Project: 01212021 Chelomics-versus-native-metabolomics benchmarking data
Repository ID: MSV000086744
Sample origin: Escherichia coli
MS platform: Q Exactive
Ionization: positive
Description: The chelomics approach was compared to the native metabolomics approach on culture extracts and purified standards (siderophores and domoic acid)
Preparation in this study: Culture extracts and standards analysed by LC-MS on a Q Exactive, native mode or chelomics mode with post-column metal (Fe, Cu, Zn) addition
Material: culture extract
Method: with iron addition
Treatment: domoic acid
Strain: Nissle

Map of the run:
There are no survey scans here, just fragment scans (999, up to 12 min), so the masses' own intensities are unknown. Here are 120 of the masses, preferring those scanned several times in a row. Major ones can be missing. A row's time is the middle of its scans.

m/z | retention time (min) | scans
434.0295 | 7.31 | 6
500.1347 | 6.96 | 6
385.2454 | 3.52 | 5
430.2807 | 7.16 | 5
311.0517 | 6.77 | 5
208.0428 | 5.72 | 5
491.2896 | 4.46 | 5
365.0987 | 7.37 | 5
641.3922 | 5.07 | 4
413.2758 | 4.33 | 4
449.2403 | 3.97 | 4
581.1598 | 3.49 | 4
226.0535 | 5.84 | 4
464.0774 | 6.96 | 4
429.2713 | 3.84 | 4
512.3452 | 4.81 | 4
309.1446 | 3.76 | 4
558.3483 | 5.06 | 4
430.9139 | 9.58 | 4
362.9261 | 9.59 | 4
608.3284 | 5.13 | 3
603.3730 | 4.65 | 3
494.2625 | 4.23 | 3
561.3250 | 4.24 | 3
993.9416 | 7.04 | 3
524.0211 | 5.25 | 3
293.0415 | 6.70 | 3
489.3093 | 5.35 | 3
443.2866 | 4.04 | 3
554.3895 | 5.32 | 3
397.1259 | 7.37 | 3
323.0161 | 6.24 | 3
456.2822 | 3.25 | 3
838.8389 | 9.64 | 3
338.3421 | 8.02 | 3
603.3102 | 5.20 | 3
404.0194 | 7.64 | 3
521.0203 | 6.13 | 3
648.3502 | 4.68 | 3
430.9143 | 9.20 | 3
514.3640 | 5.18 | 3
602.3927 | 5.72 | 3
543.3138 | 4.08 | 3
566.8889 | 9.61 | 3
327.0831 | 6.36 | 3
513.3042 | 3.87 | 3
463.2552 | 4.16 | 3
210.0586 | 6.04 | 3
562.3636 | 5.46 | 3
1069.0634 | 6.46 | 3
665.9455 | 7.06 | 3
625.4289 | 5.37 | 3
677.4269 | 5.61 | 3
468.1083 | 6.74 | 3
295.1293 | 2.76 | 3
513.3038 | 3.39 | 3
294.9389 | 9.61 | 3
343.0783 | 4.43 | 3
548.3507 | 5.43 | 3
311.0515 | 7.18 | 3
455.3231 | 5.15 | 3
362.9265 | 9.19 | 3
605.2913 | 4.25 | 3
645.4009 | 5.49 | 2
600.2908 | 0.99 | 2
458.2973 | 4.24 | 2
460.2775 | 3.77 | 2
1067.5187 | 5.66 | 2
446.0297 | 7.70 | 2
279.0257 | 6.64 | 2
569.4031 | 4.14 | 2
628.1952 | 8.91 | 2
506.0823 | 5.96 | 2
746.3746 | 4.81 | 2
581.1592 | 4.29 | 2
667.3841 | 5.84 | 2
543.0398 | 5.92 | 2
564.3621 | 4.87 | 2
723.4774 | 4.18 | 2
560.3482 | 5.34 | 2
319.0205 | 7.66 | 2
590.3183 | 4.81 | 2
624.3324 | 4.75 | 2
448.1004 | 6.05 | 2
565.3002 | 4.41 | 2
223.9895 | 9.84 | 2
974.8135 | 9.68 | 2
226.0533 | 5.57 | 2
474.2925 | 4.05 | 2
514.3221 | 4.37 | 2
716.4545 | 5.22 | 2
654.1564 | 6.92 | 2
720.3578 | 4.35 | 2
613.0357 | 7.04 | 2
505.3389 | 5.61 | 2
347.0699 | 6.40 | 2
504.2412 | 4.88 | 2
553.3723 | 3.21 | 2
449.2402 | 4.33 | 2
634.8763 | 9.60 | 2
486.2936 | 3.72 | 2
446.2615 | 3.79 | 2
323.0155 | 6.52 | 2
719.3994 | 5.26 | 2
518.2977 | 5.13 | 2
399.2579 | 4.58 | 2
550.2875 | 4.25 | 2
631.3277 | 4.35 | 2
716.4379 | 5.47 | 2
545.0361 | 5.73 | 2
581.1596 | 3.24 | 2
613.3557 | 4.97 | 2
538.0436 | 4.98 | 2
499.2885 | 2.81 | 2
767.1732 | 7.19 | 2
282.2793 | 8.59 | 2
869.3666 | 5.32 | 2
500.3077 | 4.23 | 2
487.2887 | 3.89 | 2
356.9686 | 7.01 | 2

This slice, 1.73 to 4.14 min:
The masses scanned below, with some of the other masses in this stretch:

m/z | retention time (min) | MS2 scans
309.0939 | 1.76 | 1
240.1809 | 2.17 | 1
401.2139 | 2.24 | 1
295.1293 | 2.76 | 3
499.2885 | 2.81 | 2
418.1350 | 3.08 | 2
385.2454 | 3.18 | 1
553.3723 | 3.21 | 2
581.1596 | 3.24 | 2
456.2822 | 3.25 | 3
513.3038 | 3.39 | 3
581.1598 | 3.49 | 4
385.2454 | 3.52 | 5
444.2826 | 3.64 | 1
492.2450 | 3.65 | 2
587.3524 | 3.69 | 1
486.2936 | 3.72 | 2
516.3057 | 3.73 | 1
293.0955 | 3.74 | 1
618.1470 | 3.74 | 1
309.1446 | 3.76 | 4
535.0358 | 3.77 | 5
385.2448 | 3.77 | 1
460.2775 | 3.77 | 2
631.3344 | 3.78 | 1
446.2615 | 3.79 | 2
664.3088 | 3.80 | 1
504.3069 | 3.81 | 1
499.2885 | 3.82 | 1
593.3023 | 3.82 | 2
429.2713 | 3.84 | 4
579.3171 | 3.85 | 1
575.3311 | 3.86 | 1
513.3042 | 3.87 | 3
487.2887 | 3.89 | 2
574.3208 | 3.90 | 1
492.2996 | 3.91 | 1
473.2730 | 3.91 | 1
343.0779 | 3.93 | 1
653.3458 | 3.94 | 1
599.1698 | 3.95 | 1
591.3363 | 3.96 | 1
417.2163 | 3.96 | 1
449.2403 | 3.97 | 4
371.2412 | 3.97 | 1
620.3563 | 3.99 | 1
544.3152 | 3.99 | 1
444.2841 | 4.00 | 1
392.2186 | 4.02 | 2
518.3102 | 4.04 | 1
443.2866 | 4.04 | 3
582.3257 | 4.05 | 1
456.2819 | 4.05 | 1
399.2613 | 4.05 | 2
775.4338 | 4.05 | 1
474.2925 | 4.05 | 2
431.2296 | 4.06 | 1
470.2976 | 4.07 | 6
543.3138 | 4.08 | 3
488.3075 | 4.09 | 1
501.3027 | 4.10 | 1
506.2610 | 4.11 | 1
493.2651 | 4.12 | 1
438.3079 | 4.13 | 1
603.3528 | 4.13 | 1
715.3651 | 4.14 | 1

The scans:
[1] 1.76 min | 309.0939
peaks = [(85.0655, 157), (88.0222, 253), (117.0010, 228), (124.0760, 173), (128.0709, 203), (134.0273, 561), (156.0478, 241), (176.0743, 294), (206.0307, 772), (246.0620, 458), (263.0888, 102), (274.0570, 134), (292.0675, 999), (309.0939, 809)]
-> Ion C11H21N2O4S2+, likely [M+H]+ of C11H20N2O4S2; structure open. Likely class: Carboxylic acids and derivatives.
Peak assignments: 85.0655: C5H9O+; 88.0222: C3H6NS+; 117.0010: C4H5O2S+; 124.0760: C7H10NO+; 128.0709: C6H10NO2+; 134.0273: C4H8NO2S+; 156.0478: C7H10NOS+; 176.0743: C7H14NO2S+; 206.0307: C7H12NO2S2+; 246.0620: C10H16NO2S2+ loss of CH5NO2; 263.0888: C10H19N2O2S2+ loss of CH2O2; 274.0570: C11H16NO3S2+ loss of H2O + NH3; 292.0675: C11H18NO4S2+ loss of NH3; 309.0939: C11H21N2O4S2+ (precursor)

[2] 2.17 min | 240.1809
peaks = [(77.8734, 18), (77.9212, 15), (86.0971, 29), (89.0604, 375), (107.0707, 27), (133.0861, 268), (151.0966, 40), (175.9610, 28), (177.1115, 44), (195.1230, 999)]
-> Likely 3,6,9,12-Tetraoxatetradecan-1-ol, CCOCCOCCOCCOCCO (C10H22O5, [M+NH4]+).
Chance of each structure for C10H22O5 [M+NH4]+: 73% 3,6,9,12-Tetraoxatetradecan-1-ol, CCOCCOCCOCCOCCO; 27% not listed
Peak assignments: 89.0604: C4H9O2+; 151.0966: C6H15O4+ (piece *OCCOCCOCCO); 195.1230: C8H19O5+ loss of C2H7N

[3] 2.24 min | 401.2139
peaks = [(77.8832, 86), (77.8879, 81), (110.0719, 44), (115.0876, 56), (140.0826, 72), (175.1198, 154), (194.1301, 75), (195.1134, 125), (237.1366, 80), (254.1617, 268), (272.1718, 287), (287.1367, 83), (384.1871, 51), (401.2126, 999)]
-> Precursor loses C5H7NO3 to 272.1718. Small ions: 140.0826 C6H10N3O+, 115.0876 C5H11N2O+. Ranked ion formulas (unconfirmed): C16H29N6O6+, score 0.20. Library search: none.

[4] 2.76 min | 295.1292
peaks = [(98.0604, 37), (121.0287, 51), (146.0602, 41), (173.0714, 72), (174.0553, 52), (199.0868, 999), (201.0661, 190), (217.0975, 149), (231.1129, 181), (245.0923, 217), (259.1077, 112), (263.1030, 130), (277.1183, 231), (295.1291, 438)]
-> Ion C14H19N2O5+, likely [M+H]+ of C14H18N2O5; structure open.
Peak assignments: 121.0287: C7H5O2+; 146.0602: C9H8NO+; 173.0714: C10H9N2O+; 174.0553: C10H8NO2+; 199.0868: C12H11N2O+; 201.0661: C11H9N2O2+; 217.0975: C12H13N2O2+ loss of C2H6O3; 231.1129: C13H15N2O2+ loss of CH2O2 + H2O; 245.0923: C13H13N2O3+; 259.1077: C14H15N2O3+ loss of 2 H2O; 263.1030: C13H15N2O4+ loss of CH4O; 277.1183: C14H17N2O4+ loss of H2O; 295.1291: C14H19N2O5+ (precursor)

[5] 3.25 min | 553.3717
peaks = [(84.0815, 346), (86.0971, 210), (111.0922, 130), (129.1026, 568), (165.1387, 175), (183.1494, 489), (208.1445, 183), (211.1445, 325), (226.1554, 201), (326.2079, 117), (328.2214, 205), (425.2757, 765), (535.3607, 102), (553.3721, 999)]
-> Ion C27H49N6O6+, likely [M+H]+ of C27H48N6O6; structure open.
Chance of each structure for C27H48N6O6 [M+H]+: 10% CC(C)CC(NC(=O)C1CCCN1C(=O)C1CCCN1C(=O)C(N)CCCCN)C(=O)NC(C(=O)O)C(C)C (in silico); 4% CCC(C)C(NC(=O)C1CCCN1C(=O)C1CCCN1C(=O)C(N)CCCCN)C(=O)NC(C(=O)O)C(C)C (in silico); 86% not listed
Peak assignments: 84.0815: C5H10N+; 86.0971: C5H12N+; 111.0922: C6H11N2+; 129.1026: C6H13N2O+; 165.1387: C10H17N2+; 183.1494: C10H19N2O+; 208.1445: C11H18N3O+; 211.1445: C11H19N2O2+; 226.1554: C11H20N3O2+; 326.2079: C16H28N3O4+; 328.2214: C11H30N5O6+; 425.2757: C21H37N4O5+; 535.3607: C27H47N6O5+ loss of H2O; 553.3721: C27H49N6O6+ (precursor)

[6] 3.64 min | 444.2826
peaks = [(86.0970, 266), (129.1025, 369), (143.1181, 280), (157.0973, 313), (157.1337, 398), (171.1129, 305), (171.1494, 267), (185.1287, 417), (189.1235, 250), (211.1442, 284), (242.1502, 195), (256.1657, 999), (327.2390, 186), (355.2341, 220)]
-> Ion C20H38N5O6+, likely [M+H]+ of C20H37N5O6; structure open.
Peak assignments: 86.0970: C5H12N+; 129.1025: C6H13N2O+; 143.1181: C7H15N2O+; 157.0973: C7H13N2O2+; 157.1337: C8H17N2O+; 171.1129: C8H15N2O2+; 171.1494: C9H19N2O+; 185.1287: C9H17N2O2+; 189.1235: C8H17N2O3+; 211.1442: C11H19N2O2+; 242.1502: C11H20N3O3+; 256.1657: C12H22N3O3+; 327.2390: C16H31N4O3+; 355.2341: C17H31N4O4+ loss of C3H7NO2

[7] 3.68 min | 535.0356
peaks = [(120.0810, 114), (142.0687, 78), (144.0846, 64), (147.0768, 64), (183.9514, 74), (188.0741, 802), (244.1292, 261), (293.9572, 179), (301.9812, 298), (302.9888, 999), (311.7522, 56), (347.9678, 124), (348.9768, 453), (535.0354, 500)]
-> Small ions: 147.0768 C5H11N2O3+, 120.0810 C8H10N+. No formula scored well. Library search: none.

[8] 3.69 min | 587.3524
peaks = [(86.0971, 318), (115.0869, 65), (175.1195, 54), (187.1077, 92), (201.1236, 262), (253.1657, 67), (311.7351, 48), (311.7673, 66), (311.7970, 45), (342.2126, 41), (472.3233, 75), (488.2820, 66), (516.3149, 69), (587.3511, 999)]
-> Small ions: 115.0869 C5H11N2O+, 86.0971 C5H12N+. Possible markers: 86.0971 (leucine or isoleucine immonium). No formula scored well. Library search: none.

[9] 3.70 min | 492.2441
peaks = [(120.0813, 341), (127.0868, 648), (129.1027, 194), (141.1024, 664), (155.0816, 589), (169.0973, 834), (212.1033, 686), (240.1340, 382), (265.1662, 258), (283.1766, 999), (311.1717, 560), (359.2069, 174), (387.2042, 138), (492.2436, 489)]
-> Ion C23H34N5O7+, likely [M+H]+ of C23H33N5O7; structure open.
Chance of each structure for C23H33N5O7 [M+H]+: 10% CC(N)C(=O)N1CCCC1C(=O)NC(C)C(=O)NC(Cc1ccccc1)C(=O)NC(CO)C(=O)O (in silico); 90% not listed
Peak assignments: 120.0813: C8H10N+; 127.0868: C6H11N2O+; 129.1027: C6H13N2O+; 141.1024: C7H13N2O+; 155.0816: C7H11N2O2+; 169.0973: C8H13N2O2+; 212.1033: C9H14N3O3+; 311.1717: C14H23N4O4+; 359.2069: C18H31O7+; 387.2042: C20H27N4O4+; 492.2436: C23H34N5O7+ (precursor)

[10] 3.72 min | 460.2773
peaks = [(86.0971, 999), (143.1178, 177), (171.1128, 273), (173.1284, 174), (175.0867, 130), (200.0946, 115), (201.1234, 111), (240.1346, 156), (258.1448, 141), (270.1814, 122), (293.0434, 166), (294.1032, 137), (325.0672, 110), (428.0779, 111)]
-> Ion C20H38N5O7+, likely [M+H]+ of C20H37N5O7; structure open.
Peak assignments: 86.0971: C5H12N+; 143.1178: C7H15N2O+; 171.1128: C8H15N2O2+; 173.1284: C8H17N2O2+; 175.0867: C10H11N2O+; 200.0946: C10H10N5+; 201.1234: C9H17N2O3+; 240.1346: C11H18N3O3+; 258.1448: C11H20N3O4+; 270.1814: C13H24N3O3+

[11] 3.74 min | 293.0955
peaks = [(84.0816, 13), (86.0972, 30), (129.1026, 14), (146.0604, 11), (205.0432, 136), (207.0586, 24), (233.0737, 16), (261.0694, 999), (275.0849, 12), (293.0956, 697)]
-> Ion formula probably C14H17N2O3S+.
Chance of each structure for C14H16N2O3S [M+H]+: 25% COC(=O)C(C)Sc1nccn1-c1cccc(OC)c1; 4% COC(=O)C(C)Sc1nccn1-c1ccc(OC)cc1; 71% not listed
Peak assignments: 205.0432: C10H9N2OS+ loss of C4H8O2; 261.0694: C13H13N2O2S+ loss of CH4O; 293.0956: C14H17N2O3S+ (precursor)

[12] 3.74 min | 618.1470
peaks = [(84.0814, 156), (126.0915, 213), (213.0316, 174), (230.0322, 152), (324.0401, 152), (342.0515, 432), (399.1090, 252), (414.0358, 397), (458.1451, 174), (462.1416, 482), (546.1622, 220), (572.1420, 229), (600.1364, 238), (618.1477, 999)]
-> Precursor loses H2O to 600.1364, CH2O2 to 572.1420. Ranked ion formulas (unconfirmed): C20H34N3O15P2+, score 0.83. Top candidate: [M+H]+ of C20H33N3O15P2. Under C20H34N3O15P2+: fragments: 600.1364 C20H32N3O14P2+, 572.1420 C19H32N3O13P2+, 462.1416 C14H30N3O10P2+, 414.0358 C12H18NO11P2+, 213.0316 C9H10O4P+, 126.0915 C7H12NO+, 84.0814 C5H10N+. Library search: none.

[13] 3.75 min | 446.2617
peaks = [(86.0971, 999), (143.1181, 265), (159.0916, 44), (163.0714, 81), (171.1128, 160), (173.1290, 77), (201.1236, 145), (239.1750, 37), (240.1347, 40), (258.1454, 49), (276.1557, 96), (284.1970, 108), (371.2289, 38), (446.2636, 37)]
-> Ion C19H36N5O7+, likely [M+H]+ of C19H35N5O7; structure open. Likely class: Polypeptides.
Peak assignments: 86.0971: C5H12N+; 143.1181: C7H15N2O+; 159.0916: C10H11N2+; 163.0714: C5H11N2O4+; 171.1128: C8H15N2O2+; 173.1290: C8H17N2O2+; 201.1236: C9H17N2O3+; 258.1454: C11H20N3O4+; 276.1557: C11H22N3O5+; 284.1970: C14H26N3O3+; 446.2636: C19H36N5O7+ (precursor)

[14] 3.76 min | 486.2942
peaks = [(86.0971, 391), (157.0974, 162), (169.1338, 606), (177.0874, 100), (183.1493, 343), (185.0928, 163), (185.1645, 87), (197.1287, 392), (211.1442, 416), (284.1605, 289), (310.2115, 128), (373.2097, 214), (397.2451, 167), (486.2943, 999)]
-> Ion C22H40N5O7+, likely [M+H]+ of C22H39N5O7; structure open. Likely class: Polypeptides.
Peak assignments: 86.0971: C5H12N+; 157.0974: C7H13N2O2+; 169.1338: C9H17N2O+; 177.0874: C6H13N2O4+; 183.1493: C10H19N2O+; 185.0928: C8H13N2O3+; 197.1287: C10H17N2O2+; 211.1442: C11H19N2O2+; 284.1605: C13H22N3O4+; 373.2097: C16H29N4O6+; 397.2451: C19H33N4O5+ loss of C3H7NO2; 486.2943: C22H40N5O7+ (precursor)

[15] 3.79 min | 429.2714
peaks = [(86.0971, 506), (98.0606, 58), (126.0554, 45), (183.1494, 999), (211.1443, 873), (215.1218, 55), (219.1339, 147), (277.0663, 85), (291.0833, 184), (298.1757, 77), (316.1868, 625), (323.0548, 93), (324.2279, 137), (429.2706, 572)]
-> Ion C20H37N4O6+, likely [M+H]+ of C20H36N4O6; structure open.
Peak assignments: 86.0971: C5H12N+; 98.0606: C5H8NO+; 126.0554: C6H8NO2+; 183.1494: C10H19N2O+; 211.1443: C11H19N2O2+; 219.1339: C9H19N2O4+; 316.1868: C14H26N3O5+; 324.2279: C17H30N3O3+; 429.2706: C20H37N4O6+ (precursor)

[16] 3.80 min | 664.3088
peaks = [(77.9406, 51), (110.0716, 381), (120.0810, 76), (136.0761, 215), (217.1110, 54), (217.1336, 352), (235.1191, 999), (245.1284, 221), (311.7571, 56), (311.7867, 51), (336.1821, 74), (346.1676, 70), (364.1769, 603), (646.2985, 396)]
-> Ion C33H42N7O8+, likely [M+H]+ of C33H41N7O8; structure open. Likely class: Polypeptides.
Chance of each structure for C33H41N7O8 [M+H]+: 15% CC(O)C(NC(=O)C(Cc1ccc(O)cc1)NC(=O)C(Cc1ccccc1)NC(=O)C1CCCN1C(=O)C(N)Cc1cnc[nH]1)C(=O)O (in silico); 85% not listed
Peak assignments: 110.0716: C5H8N3+; 120.0810: C8H10N+; 136.0761: C8H10NO+; 217.1336: C13H17N2O+; 245.1284: C14H17N2O2+; 646.2985: C33H40N7O7+ loss of H2O

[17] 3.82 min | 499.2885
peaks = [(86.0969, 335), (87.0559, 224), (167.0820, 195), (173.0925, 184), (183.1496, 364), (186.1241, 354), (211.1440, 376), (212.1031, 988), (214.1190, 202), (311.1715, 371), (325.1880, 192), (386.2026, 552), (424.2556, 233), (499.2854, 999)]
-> Small ions: 173.0925 C7H13N2O3+, 167.0820 C8H11N2O2+, 87.0559 C3H7N2O+, 86.0969 C5H12N+. Possible markers: 86.0969 (leucine or isoleucine immonium). No formula scored well. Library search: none.

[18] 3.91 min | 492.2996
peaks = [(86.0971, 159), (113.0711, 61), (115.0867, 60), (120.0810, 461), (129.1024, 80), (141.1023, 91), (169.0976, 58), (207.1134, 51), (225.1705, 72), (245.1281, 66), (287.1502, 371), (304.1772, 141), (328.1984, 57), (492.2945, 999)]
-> Small ions: 169.0976 C8H13N2O2+, 120.0810 C8H10N+, 115.0867 C5H11N2O+, 113.0711 C5H9N2O+, 86.0971 C5H12N+. Possible markers: 120.0810 (phenylalanine immonium), 86.0971 (leucine or isoleucine immonium). No formula scored well. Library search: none.

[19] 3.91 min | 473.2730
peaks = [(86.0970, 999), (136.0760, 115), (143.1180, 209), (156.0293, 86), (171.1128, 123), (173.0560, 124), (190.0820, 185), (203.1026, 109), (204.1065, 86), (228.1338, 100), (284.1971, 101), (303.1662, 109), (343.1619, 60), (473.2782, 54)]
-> Ion C20H37N6O7+, likely [M+H]+ of C20H36N6O7; structure open. Likely class: Polypeptides.
Peak assignments: 86.0970: C5H12N+; 136.0760: C8H10NO+; 143.1180: C7H15N2O+; 156.0293: C6H6NO4+; 171.1128: C8H15N2O2+; 173.0560: C6H9N2O4+; 203.1026: C8H15N2O4+; 228.1338: C8H16N6O2+•; 284.1971: C14H26N3O3+; 303.1662: C12H23N4O5+; 343.1619: C14H23N4O6+; 473.2782: C20H37N6O7+ (precursor)

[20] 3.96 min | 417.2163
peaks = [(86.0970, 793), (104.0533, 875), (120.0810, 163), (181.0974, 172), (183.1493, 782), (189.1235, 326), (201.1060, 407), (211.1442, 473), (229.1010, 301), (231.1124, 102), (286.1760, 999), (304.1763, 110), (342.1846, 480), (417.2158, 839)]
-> Ion C18H33N4O5S+, likely [M+H]+ of C18H32N4O5S; structure open. Likely class: Polypeptides.
Chance of each structure for C18H32N4O5S [M+H]+: 12% CSCCC(N)C(=O)N1CCCC1C(=O)NC(CC(C)C)C(=O)NCC(=O)O (in silico); 4% CCC(C)C(NC(=O)C1CCCN1C(=O)C(N)CCSC)C(=O)NCC(=O)O (in silico); 84% not listed
Peak assignments: 86.0970: C5H12N+; 104.0533: C4H10NS+; 120.0810: C8H10N+; 181.0974: C9H13N2O2+; 183.1493: C10H19N2O+; 189.1235: C8H17N2O3+; 201.1060: C9H17N2OS+; 211.1442: C11H19N2O2+; 286.1760: C13H24N3O4+; 342.1846: C16H28N3O3S+ loss of C2H5NO2; 417.2158: C18H33N4O5S+ (precursor)

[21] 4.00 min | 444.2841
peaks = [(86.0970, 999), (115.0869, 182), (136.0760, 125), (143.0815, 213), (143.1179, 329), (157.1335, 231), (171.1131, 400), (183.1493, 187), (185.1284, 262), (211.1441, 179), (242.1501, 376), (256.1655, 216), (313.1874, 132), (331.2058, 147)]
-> Ion C20H38N5O6+, likely [M+H]+ of C20H37N5O6; structure open.
Peak assignments: 86.0970: C5H12N+; 115.0869: C5H11N2O+; 136.0760: C8H10NO+; 143.0815: C6H11N2O2+; 143.1179: C7H15N2O+; 157.1335: C8H17N2O+; 171.1131: C8H15N2O2+; 183.1493: C10H19N2O+; 185.1284: C9H17N2O2+; 211.1441: C11H19N2O2+; 242.1501: C11H20N3O3+; 256.1655: C12H22N3O3+; 313.1874: C14H25N4O4+

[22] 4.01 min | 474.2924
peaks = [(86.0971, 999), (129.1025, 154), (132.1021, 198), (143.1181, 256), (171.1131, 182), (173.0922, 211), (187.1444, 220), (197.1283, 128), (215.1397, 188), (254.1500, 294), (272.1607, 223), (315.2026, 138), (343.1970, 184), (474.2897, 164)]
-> Ion C21H40N5O7+, likely [M+H]+ of C21H39N5O7; structure open.
Peak assignments: 86.0971: C5H12N+; 129.1025: C6H13N2O+; 132.1021: C6H14NO2+; 143.1181: C7H15N2O+; 171.1131: C8H15N2O2+; 173.0922: C7H13N2O3+; 187.1444: C9H19N2O2+; 197.1283: C10H17N2O2+; 215.1397: C10H19N2O3+; 254.1500: C12H20N3O3+; 272.1607: C12H22N3O4+; 315.2026: C14H27N4O4+; 474.2897: C21H40N5O7+ (precursor)

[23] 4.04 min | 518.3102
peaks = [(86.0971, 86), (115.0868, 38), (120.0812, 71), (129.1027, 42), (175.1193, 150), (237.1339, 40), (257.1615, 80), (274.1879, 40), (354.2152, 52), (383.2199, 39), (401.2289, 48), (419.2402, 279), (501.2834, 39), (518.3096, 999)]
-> Ion C25H40N7O5+, likely [M+H]+ of C25H39N7O5; structure open.
Chance of each structure for C25H39N7O5 [M+H]+: 14% CC(C)C(NC(=O)C(CCCNC(=N)N)NC(=O)C1CCCN1C(=O)C(N)Cc1ccccc1)C(=O)O (in silico); 86% not listed
Peak assignments: 86.0971: C5H12N+; 115.0868: C5H11N2O+; 120.0812: C8H10N+; 129.1027: C6H13N2O+; 175.1193: C6H15N4O2+; 257.1615: C11H21N4O3+; 274.1879: C11H24N5O3+; 354.2152: C16H28N5O4+; 383.2199: C20H27N6O2+; 419.2402: C20H31N6O4+ loss of C5H9NO; 501.2834: C25H37N6O5+ loss of NH3; 518.3096: C25H40N7O5+ (precursor)

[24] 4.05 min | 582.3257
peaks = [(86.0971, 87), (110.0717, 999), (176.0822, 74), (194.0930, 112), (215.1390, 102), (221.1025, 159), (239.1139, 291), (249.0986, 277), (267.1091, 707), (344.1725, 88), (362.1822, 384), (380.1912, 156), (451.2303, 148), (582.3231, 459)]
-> Ion formula probably C26H44N7O8+.
Peak assignments: 86.0971: C5H12N+; 110.0717: C5H8N3+; 176.0822: C9H10N3O+; 194.0930: C9H12N3O2+; 215.1390: C10H19N2O3+; 221.1025: C9H17O6+; 380.1912: C12H26N7O7+; 451.2303: C20H31N6O6+; 582.3231: C26H44N7O8+ (precursor)

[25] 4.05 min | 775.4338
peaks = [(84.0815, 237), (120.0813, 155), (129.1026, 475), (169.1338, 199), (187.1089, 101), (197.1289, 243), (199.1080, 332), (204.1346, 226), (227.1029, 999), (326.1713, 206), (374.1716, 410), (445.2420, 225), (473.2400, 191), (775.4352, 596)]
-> Small ions: 129.1026 C6H13N2O+, 120.0813 C8H10N+, 84.0815 C5H10N+. Possible markers: 120.0813 (phenylalanine immonium), 84.0815 (lysine or pipecolate immonium). No formula scored well. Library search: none.

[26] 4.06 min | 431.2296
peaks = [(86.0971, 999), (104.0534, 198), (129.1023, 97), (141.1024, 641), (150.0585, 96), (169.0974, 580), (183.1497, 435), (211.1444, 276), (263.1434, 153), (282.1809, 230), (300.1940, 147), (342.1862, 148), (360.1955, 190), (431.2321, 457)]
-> Ion formula probably C22H31N4O5+. Another ion of the same compound would help confirm this.
Peak assignments: 86.0971: C5H12N+; 129.1023: C6H13N2O+; 141.1024: C7H13N2O+; 169.0974: C8H13N2O2+; 183.1497: C10H19N2O+; 211.1444: C11H19N2O2+; 263.1434: C19H19O+; 342.1862: C22H22N4+•; 431.2321: C22H31N4O5+ (precursor)

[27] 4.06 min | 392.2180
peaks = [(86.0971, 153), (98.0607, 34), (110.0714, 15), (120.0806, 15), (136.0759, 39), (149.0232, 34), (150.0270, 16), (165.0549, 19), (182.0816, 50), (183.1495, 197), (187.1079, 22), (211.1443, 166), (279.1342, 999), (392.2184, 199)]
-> Composition C20H30N3O5+; not identified further. Possibly formed in the source.
Peak assignments: 86.0971: C5H12N+; 182.0816: C9H12NO3+; 183.1495: C10H19N2O+; 211.1443: C11H19N2O2+; 279.1342: C14H19N2O4+; 392.2184: C20H30N3O5+ (precursor)

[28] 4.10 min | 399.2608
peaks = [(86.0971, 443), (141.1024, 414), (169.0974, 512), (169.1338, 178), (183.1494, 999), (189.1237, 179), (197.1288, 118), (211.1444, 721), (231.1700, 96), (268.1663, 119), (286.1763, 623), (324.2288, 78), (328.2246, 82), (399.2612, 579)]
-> Ion C19H35N4O5+, likely [M+H]+ of C19H34N4O5; structure open.
Peak assignments: 86.0971: C5H12N+; 141.1024: C7H13N2O+; 169.0974: C8H13N2O2+; 169.1338: C9H17N2O+; 183.1494: C10H19N2O+; 189.1237: C8H17N2O3+; 197.1288: C10H17N2O2+; 211.1444: C11H19N2O2+; 268.1663: C13H22N3O3+; 286.1763: C13H24N3O4+; 324.2288: C17H30N3O3+ loss of C2H5NO2; 328.2246: C16H30N3O4+ loss of C3H5NO; 399.2612: C19H35N4O5+ (precursor)

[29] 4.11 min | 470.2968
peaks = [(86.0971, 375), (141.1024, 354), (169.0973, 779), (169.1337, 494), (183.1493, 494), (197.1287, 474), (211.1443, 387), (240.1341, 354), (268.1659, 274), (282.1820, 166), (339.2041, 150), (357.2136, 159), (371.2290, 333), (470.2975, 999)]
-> Ion C22H40N5O6+, likely [M+H]+ of C22H39N5O6; structure open.
Peak assignments: 86.0971: C5H12N+; 141.1024: C7H13N2O+; 169.0973: C8H13N2O2+; 169.1337: C9H17N2O+; 183.1493: C10H19N2O+; 197.1287: C10H17N2O2+; 211.1443: C11H19N2O2+; 240.1341: C11H18N3O3+; 268.1659: C13H22N3O3+; 282.1820: C14H24N3O3+; 339.2041: C16H27N4O4+; 357.2136: C16H29N4O5+; 371.2290: C17H31N4O5+ loss of C5H9NO; 470.2975: C22H40N5O6+ (precursor)

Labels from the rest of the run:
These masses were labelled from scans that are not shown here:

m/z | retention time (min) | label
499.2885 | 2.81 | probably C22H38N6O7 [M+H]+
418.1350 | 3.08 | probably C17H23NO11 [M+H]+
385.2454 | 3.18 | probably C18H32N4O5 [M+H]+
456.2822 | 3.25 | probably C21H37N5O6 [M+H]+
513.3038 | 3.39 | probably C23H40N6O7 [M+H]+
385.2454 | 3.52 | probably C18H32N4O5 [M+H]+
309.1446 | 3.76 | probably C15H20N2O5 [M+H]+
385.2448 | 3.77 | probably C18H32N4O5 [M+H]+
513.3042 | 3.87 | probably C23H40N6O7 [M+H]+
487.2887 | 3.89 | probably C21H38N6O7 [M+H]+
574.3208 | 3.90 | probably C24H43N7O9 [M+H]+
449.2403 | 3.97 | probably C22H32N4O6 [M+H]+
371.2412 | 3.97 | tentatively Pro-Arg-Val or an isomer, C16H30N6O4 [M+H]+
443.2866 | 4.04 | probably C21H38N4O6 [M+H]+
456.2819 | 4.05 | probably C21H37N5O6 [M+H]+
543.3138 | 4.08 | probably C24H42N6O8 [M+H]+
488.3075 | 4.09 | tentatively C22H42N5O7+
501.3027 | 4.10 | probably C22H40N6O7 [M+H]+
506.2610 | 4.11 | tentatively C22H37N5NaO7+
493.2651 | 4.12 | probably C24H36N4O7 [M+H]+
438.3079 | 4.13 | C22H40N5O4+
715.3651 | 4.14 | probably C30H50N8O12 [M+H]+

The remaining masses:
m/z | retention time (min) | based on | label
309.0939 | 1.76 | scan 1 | probably C11H20N2O4S2 [M+H]+
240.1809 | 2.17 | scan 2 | likely 3,6,9,12-Tetraoxatetradecan-1-ol, C10H22O5 [M+NH4]+, usually a lab contaminant
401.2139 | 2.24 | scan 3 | unlabelled
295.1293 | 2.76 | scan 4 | probably C14H18N2O5 [M+H]+
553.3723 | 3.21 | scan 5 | probably C27H48N6O6 [M+H]+
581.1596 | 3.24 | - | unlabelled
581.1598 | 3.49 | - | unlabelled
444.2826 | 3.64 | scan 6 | probably C20H37N5O6 [M+H]+
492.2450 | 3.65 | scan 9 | probably C23H33N5O7 [M+H]+
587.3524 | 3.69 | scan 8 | unlabelled
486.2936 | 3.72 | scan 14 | probably C22H39N5O7 [M+H]+
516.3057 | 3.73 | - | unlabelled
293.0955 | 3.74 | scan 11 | tentatively C14H17N2O3S+
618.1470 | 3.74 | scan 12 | unlabelled
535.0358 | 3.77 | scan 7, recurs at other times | unlabelled (perhaps background, or a peak's tail)
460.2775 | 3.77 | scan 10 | probably C20H37N5O7 [M+H]+
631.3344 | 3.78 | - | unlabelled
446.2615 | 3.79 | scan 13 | probably C19H35N5O7 [M+H]+
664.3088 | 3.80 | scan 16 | probably C33H41N7O8 [M+H]+
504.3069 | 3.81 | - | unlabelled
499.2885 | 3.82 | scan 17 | unlabelled
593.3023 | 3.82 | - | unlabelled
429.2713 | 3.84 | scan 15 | probably C20H36N4O6 [M+H]+
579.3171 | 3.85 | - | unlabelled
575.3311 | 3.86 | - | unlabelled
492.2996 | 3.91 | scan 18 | unlabelled
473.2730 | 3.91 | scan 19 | probably C20H36N6O7 [M+H]+
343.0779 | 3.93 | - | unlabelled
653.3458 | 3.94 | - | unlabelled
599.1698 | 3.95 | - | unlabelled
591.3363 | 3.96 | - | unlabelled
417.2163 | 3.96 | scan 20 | probably C18H32N4O5S [M+H]+
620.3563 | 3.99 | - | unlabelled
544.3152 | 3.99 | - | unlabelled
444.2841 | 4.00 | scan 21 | probably C20H37N5O6 [M+H]+
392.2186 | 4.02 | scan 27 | C20H30N3O5+
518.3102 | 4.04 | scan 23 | probably C25H39N7O5 [M+H]+
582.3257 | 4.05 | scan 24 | tentatively C26H44N7O8+
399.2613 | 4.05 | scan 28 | probably C19H34N4O5 [M+H]+
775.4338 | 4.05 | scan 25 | unlabelled
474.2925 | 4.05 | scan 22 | probably C21H39N5O7 [M+H]+
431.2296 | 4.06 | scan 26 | tentatively C22H31N4O5+
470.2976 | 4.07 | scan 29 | probably C22H39N5O6 [M+H]+
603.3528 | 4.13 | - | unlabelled